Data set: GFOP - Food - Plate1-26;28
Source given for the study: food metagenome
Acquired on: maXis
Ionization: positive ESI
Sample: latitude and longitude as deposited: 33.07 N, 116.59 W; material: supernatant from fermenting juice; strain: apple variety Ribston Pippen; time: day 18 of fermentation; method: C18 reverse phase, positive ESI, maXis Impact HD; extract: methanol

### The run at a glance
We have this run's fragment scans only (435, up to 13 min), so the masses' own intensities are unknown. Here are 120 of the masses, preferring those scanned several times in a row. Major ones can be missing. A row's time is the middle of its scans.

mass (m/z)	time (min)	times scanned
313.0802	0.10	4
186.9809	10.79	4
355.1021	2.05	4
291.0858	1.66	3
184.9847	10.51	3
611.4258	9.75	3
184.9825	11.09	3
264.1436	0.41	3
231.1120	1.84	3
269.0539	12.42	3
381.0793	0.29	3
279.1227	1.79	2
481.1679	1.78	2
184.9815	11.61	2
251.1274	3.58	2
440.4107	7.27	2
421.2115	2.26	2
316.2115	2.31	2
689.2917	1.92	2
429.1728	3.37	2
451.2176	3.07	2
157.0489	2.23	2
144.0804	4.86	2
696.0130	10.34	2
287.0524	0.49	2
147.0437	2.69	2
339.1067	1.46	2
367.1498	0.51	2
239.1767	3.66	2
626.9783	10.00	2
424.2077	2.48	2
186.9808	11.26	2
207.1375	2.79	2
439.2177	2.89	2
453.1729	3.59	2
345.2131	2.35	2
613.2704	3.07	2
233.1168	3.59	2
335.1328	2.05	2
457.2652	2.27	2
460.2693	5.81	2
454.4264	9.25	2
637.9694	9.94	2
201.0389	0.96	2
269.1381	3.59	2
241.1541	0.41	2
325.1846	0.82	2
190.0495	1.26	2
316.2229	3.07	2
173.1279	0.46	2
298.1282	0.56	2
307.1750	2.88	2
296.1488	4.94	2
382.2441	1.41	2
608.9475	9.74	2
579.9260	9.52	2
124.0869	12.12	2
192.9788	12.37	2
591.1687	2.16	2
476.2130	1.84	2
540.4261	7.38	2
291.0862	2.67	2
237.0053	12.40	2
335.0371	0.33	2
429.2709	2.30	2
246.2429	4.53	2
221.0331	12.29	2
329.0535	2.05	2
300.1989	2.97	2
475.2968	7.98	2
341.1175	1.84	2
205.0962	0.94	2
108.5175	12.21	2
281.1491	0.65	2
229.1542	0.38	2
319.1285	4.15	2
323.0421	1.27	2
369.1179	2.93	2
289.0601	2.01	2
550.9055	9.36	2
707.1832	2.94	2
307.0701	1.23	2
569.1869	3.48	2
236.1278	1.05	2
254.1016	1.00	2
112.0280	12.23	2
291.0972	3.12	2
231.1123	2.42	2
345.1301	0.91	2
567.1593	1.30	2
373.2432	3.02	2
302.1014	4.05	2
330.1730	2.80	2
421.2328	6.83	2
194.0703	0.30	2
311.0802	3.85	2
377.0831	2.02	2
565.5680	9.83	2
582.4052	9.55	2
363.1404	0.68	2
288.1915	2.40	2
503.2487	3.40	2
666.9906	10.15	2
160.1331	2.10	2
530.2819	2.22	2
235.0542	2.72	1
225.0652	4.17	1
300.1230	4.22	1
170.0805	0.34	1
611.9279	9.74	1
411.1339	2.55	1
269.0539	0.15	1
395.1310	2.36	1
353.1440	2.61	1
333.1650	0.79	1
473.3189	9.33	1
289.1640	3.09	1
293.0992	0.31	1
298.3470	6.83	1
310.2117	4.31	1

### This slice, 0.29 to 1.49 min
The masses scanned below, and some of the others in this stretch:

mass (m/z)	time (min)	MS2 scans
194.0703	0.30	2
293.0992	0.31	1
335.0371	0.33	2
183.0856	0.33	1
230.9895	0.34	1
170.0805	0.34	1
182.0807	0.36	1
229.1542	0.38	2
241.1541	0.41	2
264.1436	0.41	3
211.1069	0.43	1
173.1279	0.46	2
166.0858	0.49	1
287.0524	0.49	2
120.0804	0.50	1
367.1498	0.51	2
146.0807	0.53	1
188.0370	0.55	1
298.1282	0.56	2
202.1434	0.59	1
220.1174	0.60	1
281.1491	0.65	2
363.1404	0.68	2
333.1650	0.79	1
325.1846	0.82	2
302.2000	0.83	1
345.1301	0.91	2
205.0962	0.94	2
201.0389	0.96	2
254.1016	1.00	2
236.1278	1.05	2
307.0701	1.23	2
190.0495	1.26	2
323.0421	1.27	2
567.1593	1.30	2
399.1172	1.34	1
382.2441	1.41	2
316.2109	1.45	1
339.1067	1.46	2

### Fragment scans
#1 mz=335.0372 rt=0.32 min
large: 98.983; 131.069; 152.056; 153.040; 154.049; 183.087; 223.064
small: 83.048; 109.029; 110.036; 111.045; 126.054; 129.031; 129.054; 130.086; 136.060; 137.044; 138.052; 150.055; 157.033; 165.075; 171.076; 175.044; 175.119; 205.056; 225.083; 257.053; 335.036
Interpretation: Low-mass fragments fit 171.076 C7H11N2O3+, 109.029 C6H5O2+. No confident formula. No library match.

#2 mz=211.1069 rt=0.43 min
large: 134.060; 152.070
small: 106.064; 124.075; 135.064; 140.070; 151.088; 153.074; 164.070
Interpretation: [M+H]+ of C10H14N2O3; best candidate, uncertain: CC(=O)NCc1c(CO)cnc(C)c1O. Class: Pyridines and derivatives.
Candidates for C10H14N2O3 [M+H]+, with the chance of each:
- CC(=O)NCc1c(CO)cnc(C)c1O (0.62)
- CC(=O)NCc1c(C)cc(C)n(O)c1=O (0.04)
- CC(=O)OCc1cnc(C)c(O)c1CN (0.04)
- none of these (0.30)
Peaks:
- 152.070 = C8H10NO2+
- 140.070 = C7H10NO2+
- 134.060 = C8H8NO+
- 124.075 = C7H10NO+

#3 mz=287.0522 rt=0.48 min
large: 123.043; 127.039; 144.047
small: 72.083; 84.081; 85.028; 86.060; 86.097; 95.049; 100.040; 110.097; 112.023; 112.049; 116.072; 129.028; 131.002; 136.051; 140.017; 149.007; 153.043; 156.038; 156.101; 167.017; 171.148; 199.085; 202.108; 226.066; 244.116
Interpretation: Low-mass fragments fit 112.049 C4H6N3O+, 100.040 C4H6NO2+, 86.097 C5H12N+, 86.060 C4H8NO+, 85.028 C4H5O2+, 84.081 C5H10N+. No confident formula. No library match.

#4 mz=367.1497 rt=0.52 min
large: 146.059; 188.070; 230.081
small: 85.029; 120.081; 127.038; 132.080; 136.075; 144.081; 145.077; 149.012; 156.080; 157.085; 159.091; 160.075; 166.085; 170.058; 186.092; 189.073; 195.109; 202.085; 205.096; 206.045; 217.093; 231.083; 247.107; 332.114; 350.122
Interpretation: Ion C17H23N2O7+, likely [M+H]+ of C17H22N2O7; structure open.
Candidates for C17H22N2O7 [M+H]+, with the chance of each:
- Tryptophan 2-C-mannoside, NC(Cc1c(C2OC(CO)C(O)C(O)C2O)[nH]c2ccccc12)C(=O)O (0.29)
- 1-beta-D-Glucopyranosyl-L-tryptophan, NC(Cc1cn(C2OC(CO)C(O)C(O)C2O)c2ccccc12)C(=O)O (0.09)
- NC(Cc1c[nH]c2ccccc12)C(=O)OC1C(O)OC(CO)C(O)C1O (0.04)
- none of these (0.58)
Peaks:
- 350.122 = C17H20NO7+
- 230.081 = C13H12NO3+
- 205.096 = C11H13N2O2+
- 188.070 = C11H10NO2+
- 159.091 = C10H11N2+
- 156.080 = C11H10N+
- 146.059 = C9H8NO+
- 144.081 = C10H10N+
- 120.081 = C8H10N+

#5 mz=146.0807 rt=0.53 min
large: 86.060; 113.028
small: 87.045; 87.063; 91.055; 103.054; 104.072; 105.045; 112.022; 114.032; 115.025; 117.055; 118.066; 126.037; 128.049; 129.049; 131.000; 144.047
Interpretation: [M+H]+ of C6H11NO3; best candidate, uncertain: 4-acetamidobutanoate, CC(=O)NCCCC(=O)O. Class: Carboxylic acids and derivatives.
Candidates for C6H11NO3 [M+H]+, with the chance of each:
- 4-acetamidobutanoate, CC(=O)NCCCC(=O)O (0.59)
- none of these (0.41)
Peaks:
- 117.055 = C5H9O3+
- 86.060 = C4H8NO+

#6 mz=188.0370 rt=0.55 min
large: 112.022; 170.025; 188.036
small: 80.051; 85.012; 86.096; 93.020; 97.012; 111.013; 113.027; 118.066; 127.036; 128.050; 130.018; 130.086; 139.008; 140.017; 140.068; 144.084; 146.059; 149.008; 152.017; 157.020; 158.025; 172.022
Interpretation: Tentative composition C7H10NO3S+. This spectrum alone may not be enough to confirm it.

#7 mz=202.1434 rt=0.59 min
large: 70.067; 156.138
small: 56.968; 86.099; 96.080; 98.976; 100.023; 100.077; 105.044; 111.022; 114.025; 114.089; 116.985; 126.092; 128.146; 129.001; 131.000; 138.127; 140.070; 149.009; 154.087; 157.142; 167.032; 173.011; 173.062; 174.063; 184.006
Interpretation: Ion C10H20NO3+, likely [M+H]+ of C10H19NO3; structure open. A better scan would help confirm this.
Candidates for C10H19NO3 [M+H]+, with the chance of each:
- CC(=O)C(C)NC(CC(C)C)C(=O)O (in silico) (0.07)
- CCC(C)C(NC(C)C(C)=O)C(=O)O (in silico) (0.06)
- none of these (0.87)
Peaks:
- 156.138 = C9H18NO+
- 140.070 = C7H10NO2+
- 138.127 = C9H16N+
- 126.092 = C7H12NO+
- 96.080 = C6H10N+

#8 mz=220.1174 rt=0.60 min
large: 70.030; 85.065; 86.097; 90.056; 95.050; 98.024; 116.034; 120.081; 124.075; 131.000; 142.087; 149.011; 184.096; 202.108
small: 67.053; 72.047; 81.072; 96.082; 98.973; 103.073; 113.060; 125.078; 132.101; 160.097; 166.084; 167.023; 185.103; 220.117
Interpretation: [M+H]+ of C9H17NO5; best candidate, uncertain: pantothenic acid, CC(C)(CO)C(O)C(=O)NCCC(=O)O.
Candidates for C9H17NO5 [M+H]+, with the chance of each:
- pantothenic acid, CC(C)(CO)C(O)C(=O)NCCC(=O)O (0.64)
- 3-[(3,5-dihydroxy-3-methylpentanoyl)amino]propanoic acid, CC(O)(CCO)CC(=O)NCCC(=O)O (0.08)
- 3-[(2,4-dihydroxy-4-methylpentanoyl)amino]propanoic acid, CC(C)(O)CC(O)C(=O)NCCC(=O)O (0.04)
- 3-[(2,5-dihydroxy-4-methylpentanoyl)amino]propanoic acid, CC(CO)CC(O)C(=O)NCCC(=O)O (0.04)
- none of these (0.20)
Peaks:
- 220.117 = C9H18NO5+ (precursor)
- 202.108 = C9H16NO4+
- 184.096 = C9H14NO3+
- 160.097 = C7H14NO3+
- 132.101 = C6H14NO2+
- 124.075 = C7H10NO+
- 120.081 = C8H10N+
- 116.034 = C4H6NO3+
- 113.060 = C6H9O2+
- 98.024 = C4H4NO2+
- 95.050 = C6H7O+
- 86.097 = C5H12N+
- 85.065 = C5H9O+
- 67.053 = C5H7+

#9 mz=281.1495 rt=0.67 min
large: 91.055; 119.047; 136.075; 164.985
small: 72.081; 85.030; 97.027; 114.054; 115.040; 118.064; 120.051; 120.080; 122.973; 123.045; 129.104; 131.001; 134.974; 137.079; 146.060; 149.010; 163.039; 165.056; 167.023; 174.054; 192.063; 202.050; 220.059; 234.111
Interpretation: Ion C14H21N2O4+, likely [M+H]+ of C14H20N2O4; structure open. A better scan would help confirm this.
Peaks:
- 234.111 = C13H16NO3+
- 146.060 = C9H8NO+
- 136.075 = C8H10NO+
- 91.055 = C7H7+
- 72.081 = C4H10N+

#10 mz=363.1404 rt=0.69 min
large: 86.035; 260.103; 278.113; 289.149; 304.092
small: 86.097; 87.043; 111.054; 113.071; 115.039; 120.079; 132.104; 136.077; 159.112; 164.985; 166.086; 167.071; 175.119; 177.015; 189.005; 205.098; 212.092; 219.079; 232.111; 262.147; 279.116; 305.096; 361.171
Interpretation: Low-mass fragments fit 167.071 C9H11O3+, 115.039 C5H7O3+, 113.071 C5H9N2O+, 87.043 C4H7O2+. No confident formula. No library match.

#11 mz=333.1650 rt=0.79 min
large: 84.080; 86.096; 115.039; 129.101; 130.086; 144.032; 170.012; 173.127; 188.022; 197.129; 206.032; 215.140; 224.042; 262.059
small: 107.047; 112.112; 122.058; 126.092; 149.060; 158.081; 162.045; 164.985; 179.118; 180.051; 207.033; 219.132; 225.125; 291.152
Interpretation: Neutral losses: C8H13NO5 to 130.086. Low-mass fragments fit 126.092 C7H12NO+, 115.039 C5H7O3+, 112.112 C7H14N+, 86.096 C5H12N+, 84.080 C5H10N+. No confident formula. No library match.

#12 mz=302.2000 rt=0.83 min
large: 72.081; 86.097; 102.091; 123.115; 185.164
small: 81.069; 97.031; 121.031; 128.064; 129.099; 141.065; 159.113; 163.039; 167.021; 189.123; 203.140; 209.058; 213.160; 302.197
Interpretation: Low-mass fragments fit 86.097 C5H12N+, 81.069 C6H9+, 72.081 C4H10N+. No confident formula. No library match.

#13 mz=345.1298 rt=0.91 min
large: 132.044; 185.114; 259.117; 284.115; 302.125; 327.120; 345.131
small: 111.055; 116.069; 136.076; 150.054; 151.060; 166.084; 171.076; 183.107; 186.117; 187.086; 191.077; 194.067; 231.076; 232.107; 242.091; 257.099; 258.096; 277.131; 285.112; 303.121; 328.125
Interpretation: Neutral losses: H2O to 327.120, HNCO to 302.125. Low-mass fragments fit 136.076 C8H10NO+. No confident formula. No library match.

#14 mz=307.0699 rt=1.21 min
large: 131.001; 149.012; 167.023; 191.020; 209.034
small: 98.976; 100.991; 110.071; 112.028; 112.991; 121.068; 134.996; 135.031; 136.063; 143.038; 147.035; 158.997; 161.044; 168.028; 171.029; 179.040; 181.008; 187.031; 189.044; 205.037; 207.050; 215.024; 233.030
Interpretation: Probably not a sample metabolite as such: calcium adduct ion, CaC10H19O8+.

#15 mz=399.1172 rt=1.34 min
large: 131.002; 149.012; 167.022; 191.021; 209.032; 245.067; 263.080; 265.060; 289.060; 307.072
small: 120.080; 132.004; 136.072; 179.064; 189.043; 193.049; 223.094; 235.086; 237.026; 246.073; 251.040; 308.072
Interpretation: Reads as metal adduct ion.

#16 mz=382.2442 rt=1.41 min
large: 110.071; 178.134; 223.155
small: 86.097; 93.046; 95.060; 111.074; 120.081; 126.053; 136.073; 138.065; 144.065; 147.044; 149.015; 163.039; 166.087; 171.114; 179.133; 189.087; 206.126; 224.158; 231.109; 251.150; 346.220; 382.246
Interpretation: Ion C18H32N5O4+, likely [M+H]+ of C18H31N5O4; structure open.
Candidates for C18H31N5O4 [M+H]+, with the chance of each:
- CC(C)CC(NC(=O)C(CC(C)C)NC(=O)C(N)Cc1cnc[nH]1)C(=O)O (0.16)
- CCC(C)C(NC(=O)C(CC(C)C)NC(=O)C(N)Cc1cnc[nH]1)C(=O)O (0.08)
- CCC(C)C(NC(=O)C(NC(=O)C(N)Cc1cnc[nH]1)C(C)CC)C(=O)O (0.08)
- CCC(C)C(NC(=O)C(N)Cc1cnc[nH]1)C(=O)NC(CC(C)C)C(=O)O (0.06)
- none of these (0.62)
Peaks:
- 382.246 = C18H32N5O4+ (precursor)
- 251.150 = C12H19N4O2+
- 223.155 = C11H19N4O+
- 189.087 = C7H13N2O4+
- 178.134 = C10H16N3+
- 147.044 = C9H7O2+
- 144.065 = C6H10NO3+
- 120.081 = C8H10N+
- 110.071 = C5H8N3+
- 86.097 = C5H12N+

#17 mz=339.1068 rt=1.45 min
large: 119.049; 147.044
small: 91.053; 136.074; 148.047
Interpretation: [M+H]+ of C16H18O8; a weak lead is 4-P-Coumaroylquinic acid, O=C(C=Cc1ccc(O)cc1)OC1C(O)CC(O)(C(=O)O)CC1O or something close to it.
Peaks:
- 147.044 = C9H7O2+
- 119.049 = C8H7O+

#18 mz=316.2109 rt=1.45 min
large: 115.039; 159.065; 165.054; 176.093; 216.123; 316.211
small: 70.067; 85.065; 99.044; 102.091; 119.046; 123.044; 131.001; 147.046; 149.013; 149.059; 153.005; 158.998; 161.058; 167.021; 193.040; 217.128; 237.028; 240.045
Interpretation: Ion C16H30NO5+, likely [M+H]+ of C16H29NO5; structure open.
Candidates for C16H29NO5 [M+H]+, with the chance of each:
- COC(=O)CCC(=O)OCCN1C(C)(C)CC(O)CC1(C)C (0.44)
- C=C(CC(=O)OC)OOCCN1C(C)(C)CC(O)CC1(C)C (0.19)
- none of these (0.37)
Peaks:
- 316.211 = C16H30NO5+ (precursor)
- 216.123 = C10H18NO4+
- 165.054 = C9H9O3+
- 159.065 = C7H11O4+
- 149.059 = C9H9O2+
- 123.044 = C7H7O2+
- 115.039 = C5H7O3+
- 102.091 = C5H12NO+
- 99.044 = C5H7O2+
- 85.065 = C5H9O+

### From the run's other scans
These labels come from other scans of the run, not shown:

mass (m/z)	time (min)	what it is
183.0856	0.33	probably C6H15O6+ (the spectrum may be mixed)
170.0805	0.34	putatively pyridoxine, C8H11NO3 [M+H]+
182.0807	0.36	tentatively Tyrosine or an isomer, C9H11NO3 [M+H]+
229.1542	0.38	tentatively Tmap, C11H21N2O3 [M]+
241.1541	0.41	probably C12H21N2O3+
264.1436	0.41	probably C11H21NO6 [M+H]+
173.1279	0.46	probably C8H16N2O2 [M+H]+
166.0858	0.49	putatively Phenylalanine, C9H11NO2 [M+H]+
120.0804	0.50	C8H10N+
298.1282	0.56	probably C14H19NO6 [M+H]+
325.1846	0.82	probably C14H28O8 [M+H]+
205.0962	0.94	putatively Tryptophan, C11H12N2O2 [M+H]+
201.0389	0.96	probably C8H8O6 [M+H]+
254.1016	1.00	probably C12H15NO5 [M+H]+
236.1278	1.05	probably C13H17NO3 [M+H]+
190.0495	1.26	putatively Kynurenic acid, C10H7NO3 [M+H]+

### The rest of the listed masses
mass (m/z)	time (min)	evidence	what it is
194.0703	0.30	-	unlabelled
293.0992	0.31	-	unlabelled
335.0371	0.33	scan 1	unlabelled
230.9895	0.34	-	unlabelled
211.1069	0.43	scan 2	tentatively CC(=O)NCc1c(CO)cnc(C)c1O, C10H14N2O3 [M+H]+
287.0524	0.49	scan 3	unlabelled
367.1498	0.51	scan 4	probably C17H22N2O7 [M+H]+
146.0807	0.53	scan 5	tentatively 4-acetamidobutanoate, C6H11NO3 [M+H]+
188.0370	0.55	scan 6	tentatively C7H10NO3S+
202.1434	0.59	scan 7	probably C10H19NO3 [M+H]+
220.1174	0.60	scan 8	tentatively pantothenic acid, C9H17NO5 [M+H]+
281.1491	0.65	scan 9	probably C14H20N2O4 [M+H]+
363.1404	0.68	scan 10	unlabelled
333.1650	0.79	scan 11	unlabelled
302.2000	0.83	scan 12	unlabelled
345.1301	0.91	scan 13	unlabelled
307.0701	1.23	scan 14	probably a calcium adduct ion
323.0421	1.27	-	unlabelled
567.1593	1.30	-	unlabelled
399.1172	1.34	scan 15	probably a metal adduct ion
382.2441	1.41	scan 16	probably C18H31N5O4 [M+H]+
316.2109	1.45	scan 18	probably C16H29NO5 [M+H]+
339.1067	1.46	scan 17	tentatively 4-P-Coumaroylquinic acid or an isomer, C16H18O8 [M+H]+